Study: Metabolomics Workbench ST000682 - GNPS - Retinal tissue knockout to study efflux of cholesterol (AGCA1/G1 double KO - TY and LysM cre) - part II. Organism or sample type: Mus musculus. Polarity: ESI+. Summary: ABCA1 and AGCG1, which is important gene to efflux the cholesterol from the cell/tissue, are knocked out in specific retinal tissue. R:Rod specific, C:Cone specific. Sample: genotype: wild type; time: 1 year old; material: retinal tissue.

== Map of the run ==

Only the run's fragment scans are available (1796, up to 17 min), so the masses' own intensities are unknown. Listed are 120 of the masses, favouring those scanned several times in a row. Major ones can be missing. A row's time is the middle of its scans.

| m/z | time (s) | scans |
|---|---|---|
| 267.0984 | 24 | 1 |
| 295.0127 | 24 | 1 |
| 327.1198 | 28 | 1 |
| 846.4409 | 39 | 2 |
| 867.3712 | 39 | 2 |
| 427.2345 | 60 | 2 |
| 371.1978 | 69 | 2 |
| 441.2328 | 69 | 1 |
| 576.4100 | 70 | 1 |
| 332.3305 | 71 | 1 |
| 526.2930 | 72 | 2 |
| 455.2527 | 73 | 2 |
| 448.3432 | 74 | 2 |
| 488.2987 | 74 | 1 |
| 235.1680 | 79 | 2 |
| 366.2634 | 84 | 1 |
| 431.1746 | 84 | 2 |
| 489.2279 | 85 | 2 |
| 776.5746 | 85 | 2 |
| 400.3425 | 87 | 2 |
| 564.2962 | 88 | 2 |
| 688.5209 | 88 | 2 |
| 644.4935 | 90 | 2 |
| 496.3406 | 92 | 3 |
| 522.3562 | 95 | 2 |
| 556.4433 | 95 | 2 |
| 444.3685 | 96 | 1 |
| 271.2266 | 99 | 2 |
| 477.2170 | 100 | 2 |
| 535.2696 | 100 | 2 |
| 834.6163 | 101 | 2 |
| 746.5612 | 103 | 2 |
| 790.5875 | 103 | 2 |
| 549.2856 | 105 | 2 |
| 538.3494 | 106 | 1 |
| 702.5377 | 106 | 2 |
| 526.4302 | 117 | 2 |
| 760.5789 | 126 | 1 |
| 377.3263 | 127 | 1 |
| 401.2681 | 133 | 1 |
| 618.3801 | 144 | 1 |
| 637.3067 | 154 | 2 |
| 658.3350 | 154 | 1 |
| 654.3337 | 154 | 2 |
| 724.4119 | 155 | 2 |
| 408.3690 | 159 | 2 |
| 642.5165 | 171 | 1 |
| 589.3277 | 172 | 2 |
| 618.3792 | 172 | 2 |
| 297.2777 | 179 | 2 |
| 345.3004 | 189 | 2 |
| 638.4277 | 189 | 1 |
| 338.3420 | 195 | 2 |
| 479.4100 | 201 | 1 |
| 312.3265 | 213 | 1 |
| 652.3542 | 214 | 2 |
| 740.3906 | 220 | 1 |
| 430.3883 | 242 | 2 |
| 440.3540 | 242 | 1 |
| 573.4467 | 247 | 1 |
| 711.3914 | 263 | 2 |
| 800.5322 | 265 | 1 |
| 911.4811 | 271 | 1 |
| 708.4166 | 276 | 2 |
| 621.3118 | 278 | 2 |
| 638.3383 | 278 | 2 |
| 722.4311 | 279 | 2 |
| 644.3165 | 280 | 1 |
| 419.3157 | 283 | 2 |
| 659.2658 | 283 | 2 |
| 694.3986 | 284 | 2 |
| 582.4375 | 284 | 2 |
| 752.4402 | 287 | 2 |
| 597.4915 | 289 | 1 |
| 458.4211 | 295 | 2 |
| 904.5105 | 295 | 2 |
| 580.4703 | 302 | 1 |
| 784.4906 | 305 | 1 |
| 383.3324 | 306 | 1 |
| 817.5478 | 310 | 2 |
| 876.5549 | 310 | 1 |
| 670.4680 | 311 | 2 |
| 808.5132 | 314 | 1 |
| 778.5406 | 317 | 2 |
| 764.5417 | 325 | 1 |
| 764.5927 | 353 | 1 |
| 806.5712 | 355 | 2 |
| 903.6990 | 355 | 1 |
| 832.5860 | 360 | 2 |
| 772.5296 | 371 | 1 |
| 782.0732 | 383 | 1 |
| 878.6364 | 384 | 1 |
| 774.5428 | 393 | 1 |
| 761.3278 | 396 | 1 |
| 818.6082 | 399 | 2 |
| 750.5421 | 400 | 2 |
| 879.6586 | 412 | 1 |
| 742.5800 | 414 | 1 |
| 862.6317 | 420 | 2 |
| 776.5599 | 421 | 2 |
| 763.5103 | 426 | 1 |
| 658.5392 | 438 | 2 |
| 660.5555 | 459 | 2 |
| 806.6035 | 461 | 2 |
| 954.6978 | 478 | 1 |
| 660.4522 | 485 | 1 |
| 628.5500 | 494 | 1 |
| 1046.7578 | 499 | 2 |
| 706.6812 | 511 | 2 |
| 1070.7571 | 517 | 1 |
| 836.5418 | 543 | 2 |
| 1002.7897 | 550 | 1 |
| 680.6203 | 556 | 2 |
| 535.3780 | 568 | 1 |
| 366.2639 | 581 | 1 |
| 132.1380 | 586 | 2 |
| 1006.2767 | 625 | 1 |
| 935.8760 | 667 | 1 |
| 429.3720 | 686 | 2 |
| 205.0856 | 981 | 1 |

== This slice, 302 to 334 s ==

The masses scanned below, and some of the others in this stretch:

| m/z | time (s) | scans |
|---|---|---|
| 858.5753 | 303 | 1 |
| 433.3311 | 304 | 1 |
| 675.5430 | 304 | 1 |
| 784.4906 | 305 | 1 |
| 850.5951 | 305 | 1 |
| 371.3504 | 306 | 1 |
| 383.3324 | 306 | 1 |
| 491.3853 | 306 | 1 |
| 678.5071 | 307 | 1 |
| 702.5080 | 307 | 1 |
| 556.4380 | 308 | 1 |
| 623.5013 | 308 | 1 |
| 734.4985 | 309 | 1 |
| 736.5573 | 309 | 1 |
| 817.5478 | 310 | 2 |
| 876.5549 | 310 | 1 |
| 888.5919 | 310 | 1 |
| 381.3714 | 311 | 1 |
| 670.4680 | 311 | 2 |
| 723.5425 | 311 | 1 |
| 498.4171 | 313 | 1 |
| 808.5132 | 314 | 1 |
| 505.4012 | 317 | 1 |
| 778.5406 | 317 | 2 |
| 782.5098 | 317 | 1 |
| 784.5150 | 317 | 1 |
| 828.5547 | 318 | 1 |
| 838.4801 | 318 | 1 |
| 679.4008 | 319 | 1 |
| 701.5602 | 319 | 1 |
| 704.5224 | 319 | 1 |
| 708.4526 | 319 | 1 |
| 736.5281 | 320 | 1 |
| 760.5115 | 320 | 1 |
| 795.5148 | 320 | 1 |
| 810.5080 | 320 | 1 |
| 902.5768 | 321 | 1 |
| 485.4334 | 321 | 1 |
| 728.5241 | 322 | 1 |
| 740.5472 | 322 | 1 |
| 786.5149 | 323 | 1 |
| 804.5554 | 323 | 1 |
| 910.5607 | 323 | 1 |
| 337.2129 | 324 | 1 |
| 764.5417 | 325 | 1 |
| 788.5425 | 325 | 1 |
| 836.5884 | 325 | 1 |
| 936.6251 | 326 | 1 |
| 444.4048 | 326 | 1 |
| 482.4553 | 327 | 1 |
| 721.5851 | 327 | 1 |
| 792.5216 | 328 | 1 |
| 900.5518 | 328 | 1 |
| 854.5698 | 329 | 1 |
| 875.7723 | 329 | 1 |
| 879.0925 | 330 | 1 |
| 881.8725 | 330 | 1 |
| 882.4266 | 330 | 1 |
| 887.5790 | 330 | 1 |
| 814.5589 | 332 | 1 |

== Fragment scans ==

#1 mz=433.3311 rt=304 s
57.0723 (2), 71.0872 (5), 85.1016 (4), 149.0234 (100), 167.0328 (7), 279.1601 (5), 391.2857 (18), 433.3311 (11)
Ion formula C27H45O4+; adduct and structure open. (p = 1.00).
Assigned peaks:
- 149.0234: C8H5O3+
- 279.1601: C16H23O4+
- 391.2857: C24H39O4+
- 433.3311: precursor

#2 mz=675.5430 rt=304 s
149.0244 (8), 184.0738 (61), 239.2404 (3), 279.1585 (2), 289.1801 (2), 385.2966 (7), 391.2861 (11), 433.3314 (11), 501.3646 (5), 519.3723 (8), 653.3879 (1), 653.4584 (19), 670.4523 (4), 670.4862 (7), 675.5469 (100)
Lipid: SM 32:1;O2 (C37H75N2O6P, [M+H]+).
Assigned peaks:
- 149.0244: C8H5O3+
- 184.0738: C5H15NO4P+
- 675.5469: precursor

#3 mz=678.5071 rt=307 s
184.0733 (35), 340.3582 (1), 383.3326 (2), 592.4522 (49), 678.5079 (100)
PC 28:0, C36H72NO8P, [M+H]+; phosphatidylcholine by its class-specific fragments. Sum composition; the individual chains are not resolved.
Assigned peaks:
- 184.0733: C5H15NO4P+
- 592.4522: C35H63NO4P+
- 678.5079: precursor

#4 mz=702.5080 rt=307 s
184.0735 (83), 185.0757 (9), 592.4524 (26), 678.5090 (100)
PC 30:2, C38H72NO8P, [M+H]+; phosphatidylcholine by its class-specific fragments.
Assigned peaks:
- 184.0735: C5H15NO4P+
- 592.4524: C35H63NO4P+

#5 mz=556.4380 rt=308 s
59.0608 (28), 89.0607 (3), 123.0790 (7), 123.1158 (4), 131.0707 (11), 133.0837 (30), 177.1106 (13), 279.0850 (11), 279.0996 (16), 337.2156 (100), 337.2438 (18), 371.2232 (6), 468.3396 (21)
Low-mass fragments fit 131.0707 C6H11O3+, 59.0608 C2H7N2+. No formula scored well. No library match.

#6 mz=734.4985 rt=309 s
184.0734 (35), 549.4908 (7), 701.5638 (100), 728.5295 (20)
Ion formula C38H73NO10P+; adduct and structure open. Much of the strong signal is not assigned to this ion.

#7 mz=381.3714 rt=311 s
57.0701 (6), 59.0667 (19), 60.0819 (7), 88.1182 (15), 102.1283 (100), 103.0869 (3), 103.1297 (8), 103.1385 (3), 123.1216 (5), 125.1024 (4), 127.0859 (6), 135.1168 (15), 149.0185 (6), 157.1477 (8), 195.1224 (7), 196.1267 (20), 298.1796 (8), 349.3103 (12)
Low-mass fragments fit 135.1168 C10H15+, 102.1283 C6H16N+, 57.0701 C4H9+. No formula scored well. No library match.

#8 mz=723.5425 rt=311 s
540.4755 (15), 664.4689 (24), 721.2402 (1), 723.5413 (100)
C39H77N2NaO6P+; most likely C39H77N2O6P as [M+Na]+. No structure assigned. (p = 0.97).
Assigned peaks:
- 664.4689: C36H68NNaO6P+
- 723.5413: precursor

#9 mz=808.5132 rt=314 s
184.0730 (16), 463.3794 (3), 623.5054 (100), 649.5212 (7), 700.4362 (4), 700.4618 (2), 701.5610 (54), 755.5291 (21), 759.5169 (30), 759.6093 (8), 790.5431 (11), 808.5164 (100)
Fragments are those of a phosphatidylserine. Mass fits PS 38:6, C44H74NO10P, as [M+H]+.
Assigned peaks:
- 623.5054: C41H67O4+
- 649.5212: C43H69O4+
- 701.5610: C43H75NO6+•
- 808.5164: precursor

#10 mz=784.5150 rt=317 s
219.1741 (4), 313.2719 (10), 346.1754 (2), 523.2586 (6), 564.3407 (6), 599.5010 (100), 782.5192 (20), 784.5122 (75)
phosphatidylserine; PS 36:4; C42H74NO10P; [M+H]+. Sum composition; the individual chains are not resolved.
Assigned peaks:
- 599.5010: C39H67O4+
- 784.5122: precursor

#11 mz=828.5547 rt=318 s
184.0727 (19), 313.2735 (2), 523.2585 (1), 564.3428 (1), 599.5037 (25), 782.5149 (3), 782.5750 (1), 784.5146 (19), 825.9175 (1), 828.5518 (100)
phosphatidylcholine; PC 40:9; C48H78NO8P; [M+H]+. Sum composition; the individual chains are not resolved.
Assigned peaks:
- 184.0727: C5H15NO4P+
- 313.2735: C19H37O3+
- 564.3428: C31H51NO6P+
- 599.5037: C39H67O4+
- 782.5149: C46H73NO7P+
- 828.5518: precursor

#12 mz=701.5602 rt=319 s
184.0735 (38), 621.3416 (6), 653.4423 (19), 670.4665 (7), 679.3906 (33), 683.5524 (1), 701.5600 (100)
Level 3: SM 34:2;O2 | C39H77N2O6P | [M+H]+. Only the total of carbons and double bonds is known.
Assigned peaks:
- 184.0735: C5H15NO4P+
- 701.5600: precursor

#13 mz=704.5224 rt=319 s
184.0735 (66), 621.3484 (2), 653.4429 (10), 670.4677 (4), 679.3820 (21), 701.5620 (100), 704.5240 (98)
Fragments are those of a phosphatidylcholine. Mass fits PC 30:1, C38H74NO8P, as [M+H]+.
Assigned peaks:
- 184.0735: C5H15NO4P+
- 704.5240: precursor

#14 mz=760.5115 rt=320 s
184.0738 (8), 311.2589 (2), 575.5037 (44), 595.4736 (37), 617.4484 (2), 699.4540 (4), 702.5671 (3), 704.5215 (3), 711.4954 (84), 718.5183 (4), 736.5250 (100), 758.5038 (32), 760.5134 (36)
Lipid: PS 34:2 (C40H74NO10P, [M+H]+). Sum composition; the individual chains are not resolved.
Assigned peaks:
- 575.5037: C37H67O4+
- 595.4736: C39H63O4+
- 760.5134: precursor

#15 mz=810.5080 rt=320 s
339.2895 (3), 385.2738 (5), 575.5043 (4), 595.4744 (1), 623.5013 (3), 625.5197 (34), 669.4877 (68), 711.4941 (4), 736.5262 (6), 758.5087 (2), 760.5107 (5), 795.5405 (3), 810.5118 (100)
Lipid: PE 42:11 (C47H72NO8P, [M+H]+).
Assigned peaks:
- 385.2738: C25H37O3+
- 575.5043: C37H67O4+
- 623.5013: C41H67O4+
- 625.5197: C41H69O4+
- 669.4877: C45H65O4+
- 810.5118: precursor

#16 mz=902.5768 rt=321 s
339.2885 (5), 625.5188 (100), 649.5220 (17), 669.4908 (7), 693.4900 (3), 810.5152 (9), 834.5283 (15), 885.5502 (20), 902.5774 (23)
PI 38:5, C47H81O13P, [M+NH4]+; phosphatidylinositol by its class-specific fragments.
Assigned peaks:
- 339.2885: C21H39O3+
- 649.5220: C36H73O9+
- 669.4908: C38H69O9+
- 810.5152: C40H77NO13P+
- 834.5283: C46H77NO10P+
- 885.5502: C47H82O13P+
- 902.5774: precursor

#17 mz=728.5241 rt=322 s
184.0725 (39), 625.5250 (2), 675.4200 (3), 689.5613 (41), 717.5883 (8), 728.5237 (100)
phosphatidylcholine; PC 32:3; C40H74NO8P; [M+H]+.
Assigned peaks:
- 184.0725: C5H15NO4P+
- 728.5237: precursor

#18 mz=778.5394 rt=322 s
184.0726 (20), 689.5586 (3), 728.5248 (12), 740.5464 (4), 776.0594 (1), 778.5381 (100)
phosphatidylcholine; PC 36:6; C44H76NO8P; [M+H]+.
Assigned peaks:
- 184.0726: C5H15NO4P+
- 728.5248: C40H75NO8P+
- 778.5381: precursor

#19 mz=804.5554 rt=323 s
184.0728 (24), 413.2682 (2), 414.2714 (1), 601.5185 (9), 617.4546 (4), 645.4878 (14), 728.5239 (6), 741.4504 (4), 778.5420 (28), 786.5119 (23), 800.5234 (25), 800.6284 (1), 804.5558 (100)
Lipid: PC 38:7 (C46H78NO8P, [M+H]+). Sum composition; the individual chains are not resolved.
Assigned peaks:
- 184.0728: C5H15NO4P+
- 601.5185: C39H69O4+
- 617.4546: C34H66O7P+
- 728.5239: C40H75NO8P+
- 778.5420: C44H77NO8P+
- 804.5558: precursor

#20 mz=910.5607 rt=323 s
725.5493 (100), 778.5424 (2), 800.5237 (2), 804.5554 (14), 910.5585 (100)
phosphatidylserine; PS 46:11; C52H80NO10P; [M+H]+.

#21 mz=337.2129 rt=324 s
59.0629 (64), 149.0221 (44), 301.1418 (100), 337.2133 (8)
Likely metal adduct ion. (p = 0.54)

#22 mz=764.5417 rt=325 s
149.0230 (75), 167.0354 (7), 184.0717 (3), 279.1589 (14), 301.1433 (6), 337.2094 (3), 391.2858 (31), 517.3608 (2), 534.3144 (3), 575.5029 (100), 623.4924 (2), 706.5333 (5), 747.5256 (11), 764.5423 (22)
Level 3: PG 34:2 | C40H75O10P | [M+NH4]+. Only the total of carbons and double bonds is known.
Assigned peaks:
- 149.0230: C8H5O3+
- 279.1589: C16H23O4+
- 301.1433: C18H21O4+
- 391.2858: C24H39O4+
- 575.5029: C37H67O4+
- 764.5423: precursor

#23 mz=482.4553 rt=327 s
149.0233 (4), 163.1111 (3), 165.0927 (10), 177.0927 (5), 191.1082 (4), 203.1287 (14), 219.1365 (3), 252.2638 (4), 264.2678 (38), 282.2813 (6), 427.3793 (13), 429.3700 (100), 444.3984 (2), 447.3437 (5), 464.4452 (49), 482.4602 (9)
[M+H]+ of Cer 18:1;O2/12:0, C30H59NO3 (rule-based lipid annotation).
Assigned peaks:
- 264.2678: C18H34N+
- 464.4452: C30H58NO2+
- 482.4602: precursor

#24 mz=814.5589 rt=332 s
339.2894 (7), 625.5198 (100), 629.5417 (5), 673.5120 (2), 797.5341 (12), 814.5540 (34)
phosphatidylglycerol (or its isomer BMP); PG 38:5; C44H77O10P; [M+NH4]+. Sum composition; the individual chains are not resolved.
Assigned peaks:
- 339.2894: C21H39O3+
- 797.5341: C44H78O10P+
- 814.5540: precursor

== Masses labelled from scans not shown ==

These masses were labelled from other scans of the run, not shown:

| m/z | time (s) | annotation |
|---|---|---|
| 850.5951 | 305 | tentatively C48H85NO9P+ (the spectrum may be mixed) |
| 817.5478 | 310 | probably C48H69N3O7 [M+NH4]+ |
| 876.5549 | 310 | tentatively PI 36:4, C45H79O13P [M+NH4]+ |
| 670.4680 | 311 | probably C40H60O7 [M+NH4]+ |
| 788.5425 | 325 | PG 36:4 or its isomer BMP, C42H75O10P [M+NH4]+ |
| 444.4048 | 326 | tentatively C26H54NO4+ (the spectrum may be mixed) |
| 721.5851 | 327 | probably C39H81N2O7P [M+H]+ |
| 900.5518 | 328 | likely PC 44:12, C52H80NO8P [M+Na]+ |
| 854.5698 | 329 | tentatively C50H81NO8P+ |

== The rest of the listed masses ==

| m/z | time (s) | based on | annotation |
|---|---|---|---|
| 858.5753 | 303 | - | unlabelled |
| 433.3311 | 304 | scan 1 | C27H45O4+ |
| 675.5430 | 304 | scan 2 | SM 32:1;O2, C37H75N2O6P [M+H]+ |
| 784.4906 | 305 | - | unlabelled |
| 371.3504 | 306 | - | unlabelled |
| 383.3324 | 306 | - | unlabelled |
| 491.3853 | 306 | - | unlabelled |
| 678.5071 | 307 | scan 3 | PC 28:0, C36H72NO8P [M+H]+ |
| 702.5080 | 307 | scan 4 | PC 30:2, C38H72NO8P [M+H]+ |
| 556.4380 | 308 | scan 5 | unlabelled |
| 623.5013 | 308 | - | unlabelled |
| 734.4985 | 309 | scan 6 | probably C38H73NO10P+ (the spectrum may be mixed) |
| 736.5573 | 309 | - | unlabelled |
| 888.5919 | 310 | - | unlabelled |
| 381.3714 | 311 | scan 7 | unlabelled |
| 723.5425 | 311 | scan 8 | probably C39H77N2O6P [M+Na]+ |
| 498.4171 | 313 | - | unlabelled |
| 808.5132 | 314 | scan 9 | PS 38:6, C44H74NO10P [M+H]+ |
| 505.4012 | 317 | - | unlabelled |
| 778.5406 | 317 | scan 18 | PC 36:6, C44H76NO8P [M+H]+ |
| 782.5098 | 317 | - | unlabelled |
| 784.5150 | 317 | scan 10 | PS 36:4, C42H74NO10P [M+H]+ |
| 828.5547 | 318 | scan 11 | PC 40:9, C48H78NO8P [M+H]+ |
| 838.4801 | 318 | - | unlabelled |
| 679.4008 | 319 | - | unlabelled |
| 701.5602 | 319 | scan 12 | SM 34:2;O2, C39H77N2O6P [M+H]+ |
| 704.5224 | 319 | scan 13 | PC 30:1, C38H74NO8P [M+H]+ |
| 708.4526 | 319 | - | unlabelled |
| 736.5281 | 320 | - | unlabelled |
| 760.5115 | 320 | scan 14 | PS 34:2, C40H74NO10P [M+H]+ |
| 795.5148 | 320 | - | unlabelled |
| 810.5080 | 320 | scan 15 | PE 42:11, C47H72NO8P [M+H]+ |
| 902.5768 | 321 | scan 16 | PI 38:5, C47H81O13P [M+NH4]+ |
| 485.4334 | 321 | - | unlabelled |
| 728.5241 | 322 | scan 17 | PC 32:3, C40H74NO8P [M+H]+ |
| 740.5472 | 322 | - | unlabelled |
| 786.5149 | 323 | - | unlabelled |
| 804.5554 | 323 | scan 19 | PC 38:7, C46H78NO8P [M+H]+ |
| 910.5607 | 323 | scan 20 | PS 46:11, C52H80NO10P [M+H]+ |
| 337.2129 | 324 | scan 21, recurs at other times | probably a metal adduct ion (perhaps background, or a peak's tail) |
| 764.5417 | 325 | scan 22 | PG 34:2 or its isomer BMP, C40H75O10P [M+NH4]+ |
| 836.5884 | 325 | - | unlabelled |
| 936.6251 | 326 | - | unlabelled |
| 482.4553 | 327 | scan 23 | Cer 18:1;O2/12:0, C30H59NO3 [M+H]+ |
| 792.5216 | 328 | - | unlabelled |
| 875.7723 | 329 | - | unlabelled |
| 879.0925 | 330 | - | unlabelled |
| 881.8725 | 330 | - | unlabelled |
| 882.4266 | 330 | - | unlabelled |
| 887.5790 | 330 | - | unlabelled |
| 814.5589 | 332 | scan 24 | PG 38:5 or its isomer BMP, C44H77O10P [M+NH4]+ |